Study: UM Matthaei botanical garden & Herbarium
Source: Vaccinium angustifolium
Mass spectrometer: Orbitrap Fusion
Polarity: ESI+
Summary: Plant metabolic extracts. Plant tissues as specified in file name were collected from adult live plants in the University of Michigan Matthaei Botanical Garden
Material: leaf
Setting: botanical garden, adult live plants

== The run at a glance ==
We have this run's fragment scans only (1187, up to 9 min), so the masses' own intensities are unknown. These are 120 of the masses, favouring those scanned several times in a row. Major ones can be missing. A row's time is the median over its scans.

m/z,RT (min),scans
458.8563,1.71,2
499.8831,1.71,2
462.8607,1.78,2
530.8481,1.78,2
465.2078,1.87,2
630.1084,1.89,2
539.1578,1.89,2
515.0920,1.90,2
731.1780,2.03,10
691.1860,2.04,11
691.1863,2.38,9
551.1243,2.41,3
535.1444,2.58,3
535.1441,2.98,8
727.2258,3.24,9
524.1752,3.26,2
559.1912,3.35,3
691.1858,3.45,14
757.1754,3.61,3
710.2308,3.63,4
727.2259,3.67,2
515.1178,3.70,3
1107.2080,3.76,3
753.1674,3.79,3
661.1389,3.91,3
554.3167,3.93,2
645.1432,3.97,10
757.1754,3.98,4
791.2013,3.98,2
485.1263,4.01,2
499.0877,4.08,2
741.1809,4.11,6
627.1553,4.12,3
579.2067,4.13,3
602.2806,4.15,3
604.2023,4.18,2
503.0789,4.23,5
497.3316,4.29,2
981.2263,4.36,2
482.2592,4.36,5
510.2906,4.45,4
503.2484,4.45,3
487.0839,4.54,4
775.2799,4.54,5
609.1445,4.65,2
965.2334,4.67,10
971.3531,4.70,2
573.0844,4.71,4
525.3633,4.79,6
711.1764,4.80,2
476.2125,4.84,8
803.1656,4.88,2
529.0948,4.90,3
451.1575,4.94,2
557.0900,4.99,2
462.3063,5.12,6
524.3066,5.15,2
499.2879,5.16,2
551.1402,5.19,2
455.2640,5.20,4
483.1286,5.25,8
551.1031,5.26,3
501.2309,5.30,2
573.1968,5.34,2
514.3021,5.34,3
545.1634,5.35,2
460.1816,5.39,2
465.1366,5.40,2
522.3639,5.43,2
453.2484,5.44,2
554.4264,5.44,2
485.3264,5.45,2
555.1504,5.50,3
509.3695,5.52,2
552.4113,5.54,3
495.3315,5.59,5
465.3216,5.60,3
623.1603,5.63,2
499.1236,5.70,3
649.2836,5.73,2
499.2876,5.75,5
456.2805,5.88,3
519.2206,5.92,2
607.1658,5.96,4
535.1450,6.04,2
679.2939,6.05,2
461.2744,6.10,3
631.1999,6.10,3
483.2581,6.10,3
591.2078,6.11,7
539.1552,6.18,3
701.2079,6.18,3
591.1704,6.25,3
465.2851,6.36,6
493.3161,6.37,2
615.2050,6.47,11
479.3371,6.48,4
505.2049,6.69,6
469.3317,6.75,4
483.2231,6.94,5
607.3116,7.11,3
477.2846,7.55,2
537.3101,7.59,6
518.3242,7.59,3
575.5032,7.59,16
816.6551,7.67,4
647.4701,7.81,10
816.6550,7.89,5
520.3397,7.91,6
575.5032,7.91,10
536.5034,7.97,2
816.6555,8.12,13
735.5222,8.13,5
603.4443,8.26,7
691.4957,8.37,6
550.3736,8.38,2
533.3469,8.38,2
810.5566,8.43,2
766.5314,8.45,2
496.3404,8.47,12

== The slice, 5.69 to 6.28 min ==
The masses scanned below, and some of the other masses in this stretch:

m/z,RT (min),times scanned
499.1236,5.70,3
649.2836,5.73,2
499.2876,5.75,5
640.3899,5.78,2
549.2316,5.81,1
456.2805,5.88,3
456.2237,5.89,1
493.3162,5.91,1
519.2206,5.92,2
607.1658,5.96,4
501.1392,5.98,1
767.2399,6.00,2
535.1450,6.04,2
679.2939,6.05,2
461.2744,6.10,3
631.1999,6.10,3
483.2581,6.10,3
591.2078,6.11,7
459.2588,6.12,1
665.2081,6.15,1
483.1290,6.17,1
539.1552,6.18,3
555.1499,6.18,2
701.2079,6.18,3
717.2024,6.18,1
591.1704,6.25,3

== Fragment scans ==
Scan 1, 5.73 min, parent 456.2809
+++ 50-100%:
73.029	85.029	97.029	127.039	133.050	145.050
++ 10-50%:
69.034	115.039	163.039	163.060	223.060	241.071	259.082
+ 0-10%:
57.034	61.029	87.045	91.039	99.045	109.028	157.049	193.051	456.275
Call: Tentatively CCCCCCCCOC1OC(COC2OC(C)C(O)C(O)C2O)C(O)C(O)C1O or a related isomer (C20H38O10, [M+NH4]+). (p = 0.52). Class: Fatty Acyls.
Fragment ions: 57.034 = C3H5O+ | 69.034 = C4H5O+ | 73.029 = C3H5O2+ | 85.029 = C4H5O2+ | 91.039 = C3H7O3+ | 97.029 = C5H5O2+ | 109.028 = C6H5O2+ | 115.039 = C5H7O3+ | 127.039 = C6H7O3+ | 133.050 = C5H9O4+ | 145.050 = C6H9O4+ | 163.039 = C9H7O3+ | 163.060 = C6H11O5+ | 223.060 = C11H11O5+ | 241.071 = C11H13O6+

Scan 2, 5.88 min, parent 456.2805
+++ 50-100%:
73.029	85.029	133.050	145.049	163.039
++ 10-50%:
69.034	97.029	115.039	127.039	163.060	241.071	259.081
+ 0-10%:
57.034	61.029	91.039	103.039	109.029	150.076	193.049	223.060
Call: Tentatively CCCCCCCCOC1OC(COC2OC(C)C(O)C(O)C2O)C(O)C(O)C1O or a related isomer (C20H38O10, [M+NH4]+). (p = 0.52). Class: Fatty Acyls.
Fragment ions: 57.034 = C3H5O+ | 61.029 = C2H5O2+ | 69.034 = C4H5O+ | 73.029 = C3H5O2+ | 85.029 = C4H5O2+ | 91.039 = C3H7O3+ | 97.029 = C5H5O2+ | 109.029 = C6H5O2+ | 115.039 = C5H7O3+ | 127.039 = C6H7O3+ | 133.050 = C5H9O4+ | 145.049 = C6H9O4+ | 150.076 = C5H12NO4+ | 163.039 = C9H7O3+ | 163.060 = C6H11O5+ | 223.060 = C11H11O5+ | 241.071 = C11H13O6+

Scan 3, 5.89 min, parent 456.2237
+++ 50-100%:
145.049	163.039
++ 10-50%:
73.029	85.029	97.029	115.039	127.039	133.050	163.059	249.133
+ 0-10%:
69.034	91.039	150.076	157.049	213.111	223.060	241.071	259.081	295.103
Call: Ion formula probably C22H34NO9+. (p = 0.65).
Fragment ions: 69.034 = C4H5O+ | 73.029 = C3H5O2+ | 85.029 = C4H5O2+ | 97.029 = C5H5O2+ | 115.039 = C5H7O3+ | 127.039 = C6H7O3+ | 133.050 = C5H9O4+ | 145.049 = C6H9O4+ | 150.076 = C5H12NO4+ | 163.039 = C9H7O3+ | 163.059 = C6H11O5+ | 223.060 = C11H11O5+ | 241.071 = C11H13O6+ | 249.133 = C11H21O6+ | 259.081 = C11H15O7+

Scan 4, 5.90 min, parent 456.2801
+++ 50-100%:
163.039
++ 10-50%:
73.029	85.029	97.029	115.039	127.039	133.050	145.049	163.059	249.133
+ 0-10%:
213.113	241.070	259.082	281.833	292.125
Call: Likely formula C20H38O10 ([M+NH4]+, ion C20H42NO10+). (p = 0.98).
Fragment ions: 73.029 = C3H5O2+ | 85.029 = C4H5O2+ | 97.029 = C5H5O2+ | 115.039 = C5H7O3+ | 127.039 = C6H7O3+ | 133.050 = C5H9O4+ | 145.049 = C6H9O4+ | 163.039 = C9H7O3+ | 241.070 = C11H13O6+ | 249.133 = C11H21O6+
Candidates for C20H38O10 [M+NH4]+, with the chance of each: CCCCCCCCCOC1OC(COC2OCC(O)C(O)C2O)C(O)C(O)C1O (in silico), p=0.18 | none of these, p=0.82

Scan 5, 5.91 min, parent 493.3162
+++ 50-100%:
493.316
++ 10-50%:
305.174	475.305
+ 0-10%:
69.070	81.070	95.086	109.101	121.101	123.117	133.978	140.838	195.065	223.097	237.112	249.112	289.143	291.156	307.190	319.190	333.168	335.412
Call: Losses from the precursor: H2O to 475.305. By mass alone: 123.117 C9H15+, 121.101 C9H13+, 109.101 C8H13+, 95.086 C7H11+, 81.070 C6H9+, 69.070 C5H9+. No confident formula. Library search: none.

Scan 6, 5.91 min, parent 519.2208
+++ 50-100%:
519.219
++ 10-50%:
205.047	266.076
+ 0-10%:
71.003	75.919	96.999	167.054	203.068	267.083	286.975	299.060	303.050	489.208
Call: Ion formula probably C25H36NaO10+. This scan alone may not settle the call. (p = 0.84).
Fragment ions: 203.068 = C10H12NaO3+ | 205.047 = C9H10NaO4+ | 266.076 = C11H15NaO6+• | 519.219 = precursor

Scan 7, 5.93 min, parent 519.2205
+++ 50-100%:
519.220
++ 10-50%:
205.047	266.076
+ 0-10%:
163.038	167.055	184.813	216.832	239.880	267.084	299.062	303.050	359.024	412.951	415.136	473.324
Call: Ion formula probably C25H36NaO10+. This scan alone may not settle the call. (p = 0.81).
Fragment ions: 163.038 = C7H8NaO3+ | 167.055 = C5H11O6+ | 205.047 = C9H10NaO4+ | 266.076 = C11H15NaO6+• | 267.084 = C11H16NaO6+ | 415.136 = C20H24NaO8+ | 519.220 = precursor

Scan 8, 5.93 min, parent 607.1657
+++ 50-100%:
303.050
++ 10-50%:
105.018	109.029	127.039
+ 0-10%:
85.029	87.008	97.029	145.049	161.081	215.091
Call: Composition C28H31O15+; not identified further. (p = 0.99). Class: Flavonoids.
Fragment ions: 87.008 = C3H3O3+ | 97.029 = C5H5O2+ | 105.018 = C3H5O4+ | 109.029 = C6H5O2+ | 127.039 = C6H7O3+ | 145.049 = C6H9O4+ | 215.091 = C10H15O5+ | 303.050 = C15H11O7+

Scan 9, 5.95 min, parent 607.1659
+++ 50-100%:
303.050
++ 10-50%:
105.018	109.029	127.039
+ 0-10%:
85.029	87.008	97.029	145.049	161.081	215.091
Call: Composition C28H31O15+; not identified further. (p = 0.99). Class: Flavonoids.
Fragment ions: 87.008 = C3H3O3+ | 97.029 = C5H5O2+ | 105.018 = C3H5O4+ | 109.029 = C6H5O2+ | 127.039 = C6H7O3+ | 145.049 = C6H9O4+ | 161.081 = C7H13O4+ | 215.091 = C10H15O5+ | 303.050 = C15H11O7+

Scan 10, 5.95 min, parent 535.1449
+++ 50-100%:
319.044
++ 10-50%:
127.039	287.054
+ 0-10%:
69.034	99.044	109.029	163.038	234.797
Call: Composition C25H27O13+; not identified further. (p = 0.97). Class: Flavonoids.
Fragment ions: 69.034 = C4H5O+ | 99.044 = C5H7O2+ | 127.039 = C6H7O3+ | 163.038 = C9H7O3+ | 287.054 = C15H11O6+ | 319.044 = C15H11O8+

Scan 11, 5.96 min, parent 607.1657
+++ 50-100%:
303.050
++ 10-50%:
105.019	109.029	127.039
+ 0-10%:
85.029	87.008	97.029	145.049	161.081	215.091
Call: Composition C28H31O15+; not identified further. (p = 0.99).
Fragment ions: 87.008 = C3H3O3+ | 97.029 = C5H5O2+ | 105.019 = C3H5O4+ | 109.029 = C6H5O2+ | 127.039 = C6H7O3+ | 145.049 = C6H9O4+ | 161.081 = C7H13O4+ | 215.091 = C10H15O5+ | 303.050 = C15H11O7+

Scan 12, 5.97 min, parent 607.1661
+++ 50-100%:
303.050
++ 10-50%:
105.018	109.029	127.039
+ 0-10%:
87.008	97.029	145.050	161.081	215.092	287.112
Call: Composition C28H31O15+; not identified further. (p = 0.99). Class: Flavonoids.
Fragment ions: 87.008 = C3H3O3+ | 97.029 = C5H5O2+ | 105.018 = C3H5O4+ | 109.029 = C6H5O2+ | 127.039 = C6H7O3+ | 145.050 = C6H9O4+ | 215.092 = C10H15O5+ | 303.050 = C15H11O7+

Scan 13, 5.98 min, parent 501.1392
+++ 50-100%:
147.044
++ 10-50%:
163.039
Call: Composition C25H25O11+; not identified further. (p = 1.00). Class: Organooxygen compounds.
Fragment ions: 147.044 = C9H7O2+ | 163.039 = C9H7O3+

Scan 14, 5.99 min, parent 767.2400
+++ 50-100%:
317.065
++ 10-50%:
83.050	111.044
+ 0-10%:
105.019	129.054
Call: Composition C35H43O19+; not identified further. (p = 0.96). Class: Flavonoids.
Fragment ions: 83.050 = C5H7O+ | 105.019 = C3H5O4+ | 111.044 = C6H7O2+ | 129.054 = C6H9O3+ | 317.065 = C16H13O7+

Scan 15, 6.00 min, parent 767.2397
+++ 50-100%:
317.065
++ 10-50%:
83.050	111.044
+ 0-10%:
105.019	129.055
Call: Composition C35H43O19+; not identified further. (p = 0.96). Class: Flavonoids.
Fragment ions: 83.050 = C5H7O+ | 105.019 = C3H5O4+ | 111.044 = C6H7O2+ | 129.055 = C6H9O3+ | 317.065 = C16H13O7+

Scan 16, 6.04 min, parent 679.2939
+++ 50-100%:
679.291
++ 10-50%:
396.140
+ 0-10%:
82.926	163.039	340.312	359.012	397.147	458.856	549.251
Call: Ion formula probably C32H48NaO14+. (p = 0.74).
Fragment ions: 163.039 = C9H7O3+ | 396.140 = C17H25NaO9+• | 397.147 = C17H26NaO9+ | 549.251 = C23H42NaO13+ | 679.291 = precursor

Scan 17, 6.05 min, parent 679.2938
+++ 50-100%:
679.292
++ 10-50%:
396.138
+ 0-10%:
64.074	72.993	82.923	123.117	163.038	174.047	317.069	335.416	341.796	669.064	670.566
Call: Ion formula probably C32H48NaO14+. This scan alone may not settle the call.

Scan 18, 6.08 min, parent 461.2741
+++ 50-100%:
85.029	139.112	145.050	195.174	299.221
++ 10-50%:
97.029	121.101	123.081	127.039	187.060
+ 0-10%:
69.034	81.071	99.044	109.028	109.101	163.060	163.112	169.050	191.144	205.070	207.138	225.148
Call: Ion formula probably C23H41O9+. (p = 0.76).
Fragment ions: 69.034 = C4H5O+ | 81.071 = C6H9+ | 85.029 = C4H5O2+ | 97.029 = C5H5O2+ | 109.028 = C6H5O2+ | 109.101 = C8H13+ | 121.101 = C9H13+ | 123.081 = C8H11O+ | 127.039 = C6H7O3+ | 139.112 = C9H15O+ | 145.050 = C6H9O4+ | 163.060 = C6H11O5+ | 163.112 = C11H15O+ | 187.060 = C8H11O5+ | 191.144 = C13H19O+ | 195.174 = C13H23O+ | 205.070 = C8H13O6+ | 207.138 = C13H19O2+ | 225.148 = C13H21O3+ | 299.221 = C17H31O4+

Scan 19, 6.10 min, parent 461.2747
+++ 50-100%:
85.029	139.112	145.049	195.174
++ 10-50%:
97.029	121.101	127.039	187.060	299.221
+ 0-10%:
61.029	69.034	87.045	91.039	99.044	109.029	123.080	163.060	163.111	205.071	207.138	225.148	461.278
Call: Ion formula probably C23H41O9+. (p = 0.76).
Fragment ions: 69.034 = C4H5O+ | 85.029 = C4H5O2+ | 87.045 = C4H7O2+ | 91.039 = C3H7O3+ | 97.029 = C5H5O2+ | 99.044 = C5H7O2+ | 109.029 = C6H5O2+ | 121.101 = C9H13+ | 123.080 = C8H11O+ | 127.039 = C6H7O3+ | 139.112 = C9H15O+ | 145.049 = C6H9O4+ | 163.060 = C6H11O5+ | 163.111 = C11H15O+ | 187.060 = C8H11O5+ | 195.174 = C13H23O+ | 205.071 = C8H13O6+ | 207.138 = C13H19O2+ | 225.148 = C13H21O3+ | 299.221 = C17H31O4+ | 461.278 = precursor

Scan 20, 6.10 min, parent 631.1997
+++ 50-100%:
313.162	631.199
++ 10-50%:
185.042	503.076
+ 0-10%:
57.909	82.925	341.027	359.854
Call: Ion formula probably C29H36NaO14+. (p = 0.68).
Fragment ions: 185.042 = C6H10NaO5+ | 313.162 = C14H26NaO6+ | 341.027 = C15H10NaO8+ | 631.199 = precursor

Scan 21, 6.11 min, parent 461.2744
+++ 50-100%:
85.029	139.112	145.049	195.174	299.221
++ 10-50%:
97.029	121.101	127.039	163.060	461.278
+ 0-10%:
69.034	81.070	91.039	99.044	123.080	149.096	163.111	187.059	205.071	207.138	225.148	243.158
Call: Ion formula probably C23H41O9+. (p = 0.76).
Fragment ions: 69.034 = C4H5O+ | 81.070 = C6H9+ | 85.029 = C4H5O2+ | 91.039 = C3H7O3+ | 97.029 = C5H5O2+ | 99.044 = C5H7O2+ | 121.101 = C9H13+ | 123.080 = C8H11O+ | 127.039 = C6H7O3+ | 139.112 = C9H15O+ | 145.049 = C6H9O4+ | 149.096 = C10H13O+ | 163.060 = C6H11O5+ | 163.111 = C11H15O+ | 195.174 = C13H23O+ | 205.071 = C8H13O6+ | 207.138 = C13H19O2+ | 225.148 = C13H21O3+ | 243.158 = C13H23O4+ | 299.221 = C17H31O4+ | 461.278 = precursor

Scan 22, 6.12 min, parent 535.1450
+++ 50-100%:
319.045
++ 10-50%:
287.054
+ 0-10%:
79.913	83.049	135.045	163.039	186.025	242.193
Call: Composition C25H27O13+; not identified further. (p = 0.97).
Fragment ions: 83.049 = C5H7O+ | 135.045 = C8H7O2+ | 163.039 = C9H7O3+ | 287.054 = C15H11O6+ | 319.045 = C15H11O8+

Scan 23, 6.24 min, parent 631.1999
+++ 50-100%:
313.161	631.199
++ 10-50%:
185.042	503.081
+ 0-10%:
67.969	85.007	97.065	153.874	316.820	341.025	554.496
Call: Ion formula probably C29H36NaO14+. (p = 0.68).
Fragment ions: 97.065 = C6H9O+ | 185.042 = C6H10NaO5+ | 313.161 = C14H26NaO6+ | 503.081 = C21H20NaO13+ | 631.199 = precursor

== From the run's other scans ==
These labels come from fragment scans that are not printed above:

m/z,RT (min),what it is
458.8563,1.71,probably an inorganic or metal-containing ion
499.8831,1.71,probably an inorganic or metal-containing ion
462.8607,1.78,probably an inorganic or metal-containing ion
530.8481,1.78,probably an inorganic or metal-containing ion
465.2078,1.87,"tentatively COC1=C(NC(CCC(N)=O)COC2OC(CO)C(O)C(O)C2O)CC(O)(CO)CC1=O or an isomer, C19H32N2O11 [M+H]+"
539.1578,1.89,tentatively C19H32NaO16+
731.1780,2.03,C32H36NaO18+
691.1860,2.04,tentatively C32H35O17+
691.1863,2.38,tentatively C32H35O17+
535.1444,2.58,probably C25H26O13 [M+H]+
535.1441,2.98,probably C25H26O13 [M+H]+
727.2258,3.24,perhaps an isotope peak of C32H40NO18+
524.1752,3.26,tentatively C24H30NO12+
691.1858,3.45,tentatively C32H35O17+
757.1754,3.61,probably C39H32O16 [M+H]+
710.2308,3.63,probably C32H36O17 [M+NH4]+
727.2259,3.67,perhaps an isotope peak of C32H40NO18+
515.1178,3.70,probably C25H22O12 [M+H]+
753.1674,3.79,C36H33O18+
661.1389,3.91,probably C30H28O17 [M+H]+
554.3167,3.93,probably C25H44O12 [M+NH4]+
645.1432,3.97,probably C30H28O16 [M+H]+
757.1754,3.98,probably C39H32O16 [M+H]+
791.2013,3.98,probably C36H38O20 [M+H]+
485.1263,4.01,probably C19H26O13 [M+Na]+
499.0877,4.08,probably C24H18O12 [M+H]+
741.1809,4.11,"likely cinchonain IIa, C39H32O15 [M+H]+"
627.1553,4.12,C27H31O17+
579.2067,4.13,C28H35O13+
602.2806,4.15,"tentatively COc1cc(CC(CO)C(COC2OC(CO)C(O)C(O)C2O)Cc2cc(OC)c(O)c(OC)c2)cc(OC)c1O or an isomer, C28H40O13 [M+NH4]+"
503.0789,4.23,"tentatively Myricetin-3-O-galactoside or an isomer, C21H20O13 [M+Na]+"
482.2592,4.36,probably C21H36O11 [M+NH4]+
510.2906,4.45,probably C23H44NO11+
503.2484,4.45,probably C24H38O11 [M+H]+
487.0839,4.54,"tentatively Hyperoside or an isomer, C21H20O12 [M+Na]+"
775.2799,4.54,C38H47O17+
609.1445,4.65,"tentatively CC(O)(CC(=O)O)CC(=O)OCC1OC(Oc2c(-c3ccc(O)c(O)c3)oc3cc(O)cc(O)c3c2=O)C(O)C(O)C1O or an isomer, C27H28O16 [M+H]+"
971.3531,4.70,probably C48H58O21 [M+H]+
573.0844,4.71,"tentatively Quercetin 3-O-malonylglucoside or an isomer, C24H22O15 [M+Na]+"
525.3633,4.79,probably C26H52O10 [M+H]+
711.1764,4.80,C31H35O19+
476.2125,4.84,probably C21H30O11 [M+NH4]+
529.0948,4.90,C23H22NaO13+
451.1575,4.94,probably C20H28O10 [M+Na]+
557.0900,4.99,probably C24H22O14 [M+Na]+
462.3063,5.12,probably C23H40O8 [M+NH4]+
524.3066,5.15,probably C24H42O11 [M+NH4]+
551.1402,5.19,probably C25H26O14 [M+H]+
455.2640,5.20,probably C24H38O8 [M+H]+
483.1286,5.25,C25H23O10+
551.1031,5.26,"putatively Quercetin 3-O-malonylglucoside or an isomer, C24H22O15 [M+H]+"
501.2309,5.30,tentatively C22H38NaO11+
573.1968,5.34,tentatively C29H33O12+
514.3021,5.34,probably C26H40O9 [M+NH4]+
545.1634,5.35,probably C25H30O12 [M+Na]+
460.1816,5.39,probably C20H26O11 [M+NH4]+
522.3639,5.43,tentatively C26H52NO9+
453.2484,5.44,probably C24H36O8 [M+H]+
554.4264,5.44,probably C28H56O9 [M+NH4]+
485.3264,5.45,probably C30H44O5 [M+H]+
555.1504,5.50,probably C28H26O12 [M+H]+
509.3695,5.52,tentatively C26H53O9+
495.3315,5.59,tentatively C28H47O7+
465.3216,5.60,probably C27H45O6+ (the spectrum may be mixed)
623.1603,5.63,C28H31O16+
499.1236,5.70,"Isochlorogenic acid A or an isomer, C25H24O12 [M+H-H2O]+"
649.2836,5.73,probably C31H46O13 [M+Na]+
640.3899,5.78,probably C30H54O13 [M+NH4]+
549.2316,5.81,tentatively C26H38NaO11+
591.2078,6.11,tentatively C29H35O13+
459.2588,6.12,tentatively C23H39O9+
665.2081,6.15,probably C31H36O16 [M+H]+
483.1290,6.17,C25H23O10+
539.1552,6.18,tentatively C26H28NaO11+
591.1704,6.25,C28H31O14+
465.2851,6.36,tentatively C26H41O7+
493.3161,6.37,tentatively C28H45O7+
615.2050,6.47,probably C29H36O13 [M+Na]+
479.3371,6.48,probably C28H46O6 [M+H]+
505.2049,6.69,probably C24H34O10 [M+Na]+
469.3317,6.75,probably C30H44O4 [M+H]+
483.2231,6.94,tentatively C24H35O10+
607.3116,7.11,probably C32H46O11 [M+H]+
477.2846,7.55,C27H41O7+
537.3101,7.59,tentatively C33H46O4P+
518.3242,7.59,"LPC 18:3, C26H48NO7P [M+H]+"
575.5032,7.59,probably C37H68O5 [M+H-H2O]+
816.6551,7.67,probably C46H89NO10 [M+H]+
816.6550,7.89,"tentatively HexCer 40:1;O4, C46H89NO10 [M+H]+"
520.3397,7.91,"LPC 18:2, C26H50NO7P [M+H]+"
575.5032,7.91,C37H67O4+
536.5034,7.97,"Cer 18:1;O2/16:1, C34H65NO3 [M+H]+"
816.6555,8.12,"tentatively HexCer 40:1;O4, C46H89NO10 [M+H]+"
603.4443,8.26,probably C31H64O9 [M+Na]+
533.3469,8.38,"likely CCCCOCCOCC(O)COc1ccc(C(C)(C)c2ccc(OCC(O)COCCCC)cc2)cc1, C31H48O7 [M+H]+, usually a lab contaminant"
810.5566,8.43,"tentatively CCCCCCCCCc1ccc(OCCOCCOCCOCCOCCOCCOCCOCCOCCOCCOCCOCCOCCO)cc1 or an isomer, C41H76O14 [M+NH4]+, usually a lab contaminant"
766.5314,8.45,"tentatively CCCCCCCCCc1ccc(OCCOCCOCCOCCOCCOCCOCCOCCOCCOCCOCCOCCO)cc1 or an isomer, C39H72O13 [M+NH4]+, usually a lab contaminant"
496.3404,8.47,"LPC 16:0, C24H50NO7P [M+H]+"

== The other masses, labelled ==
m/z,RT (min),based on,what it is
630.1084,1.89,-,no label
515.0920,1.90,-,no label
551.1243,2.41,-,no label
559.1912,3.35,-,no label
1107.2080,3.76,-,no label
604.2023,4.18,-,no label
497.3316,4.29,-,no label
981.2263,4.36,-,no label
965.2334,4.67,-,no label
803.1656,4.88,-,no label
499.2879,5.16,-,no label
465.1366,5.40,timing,probably [M+Na]+ of the molecule that gives 460.1816 (C20H26O11)
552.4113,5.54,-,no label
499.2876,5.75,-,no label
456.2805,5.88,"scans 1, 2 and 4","tentatively CCCCCCCCOC1OC(COC2OC(C)C(O)C(O)C2O)C(O)C(O)C1O or an isomer, C20H38O10 [M+NH4]+"
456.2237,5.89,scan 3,tentatively C22H34NO9+
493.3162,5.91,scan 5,no label
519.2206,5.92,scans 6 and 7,tentatively C25H36NaO10+
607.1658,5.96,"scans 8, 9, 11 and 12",C28H31O15+
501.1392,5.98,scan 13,C25H25O11+
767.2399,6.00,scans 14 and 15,C35H43O19+
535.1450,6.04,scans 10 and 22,C25H27O13+
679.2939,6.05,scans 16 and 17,tentatively C32H48NaO14+
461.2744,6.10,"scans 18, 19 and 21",tentatively C23H41O9+
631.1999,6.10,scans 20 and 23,tentatively C29H36NaO14+
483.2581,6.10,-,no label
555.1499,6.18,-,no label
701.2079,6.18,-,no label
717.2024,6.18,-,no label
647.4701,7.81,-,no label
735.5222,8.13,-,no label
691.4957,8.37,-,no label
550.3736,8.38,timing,"probably [M+NH4]+ of the molecule that gives 533.3469 (C31H48O7), usually a lab contaminant"

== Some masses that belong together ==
- At 5.39 min, 2 masses probably come from one molecule, C20H26O11: 460.1816 [M+NH4]+ and 465.1366 [M+Na]+.
- At 8.38 min, 2 masses probably come from one molecule, likely CCCCOCCOCC(O)COc1ccc(C(C)(C)c2ccc(OCC(O)COCCCC)cc2)cc1 (C31H48O7), usually a lab contaminant: 533.3469 [M+H]+ and 550.3736 [M+NH4]+.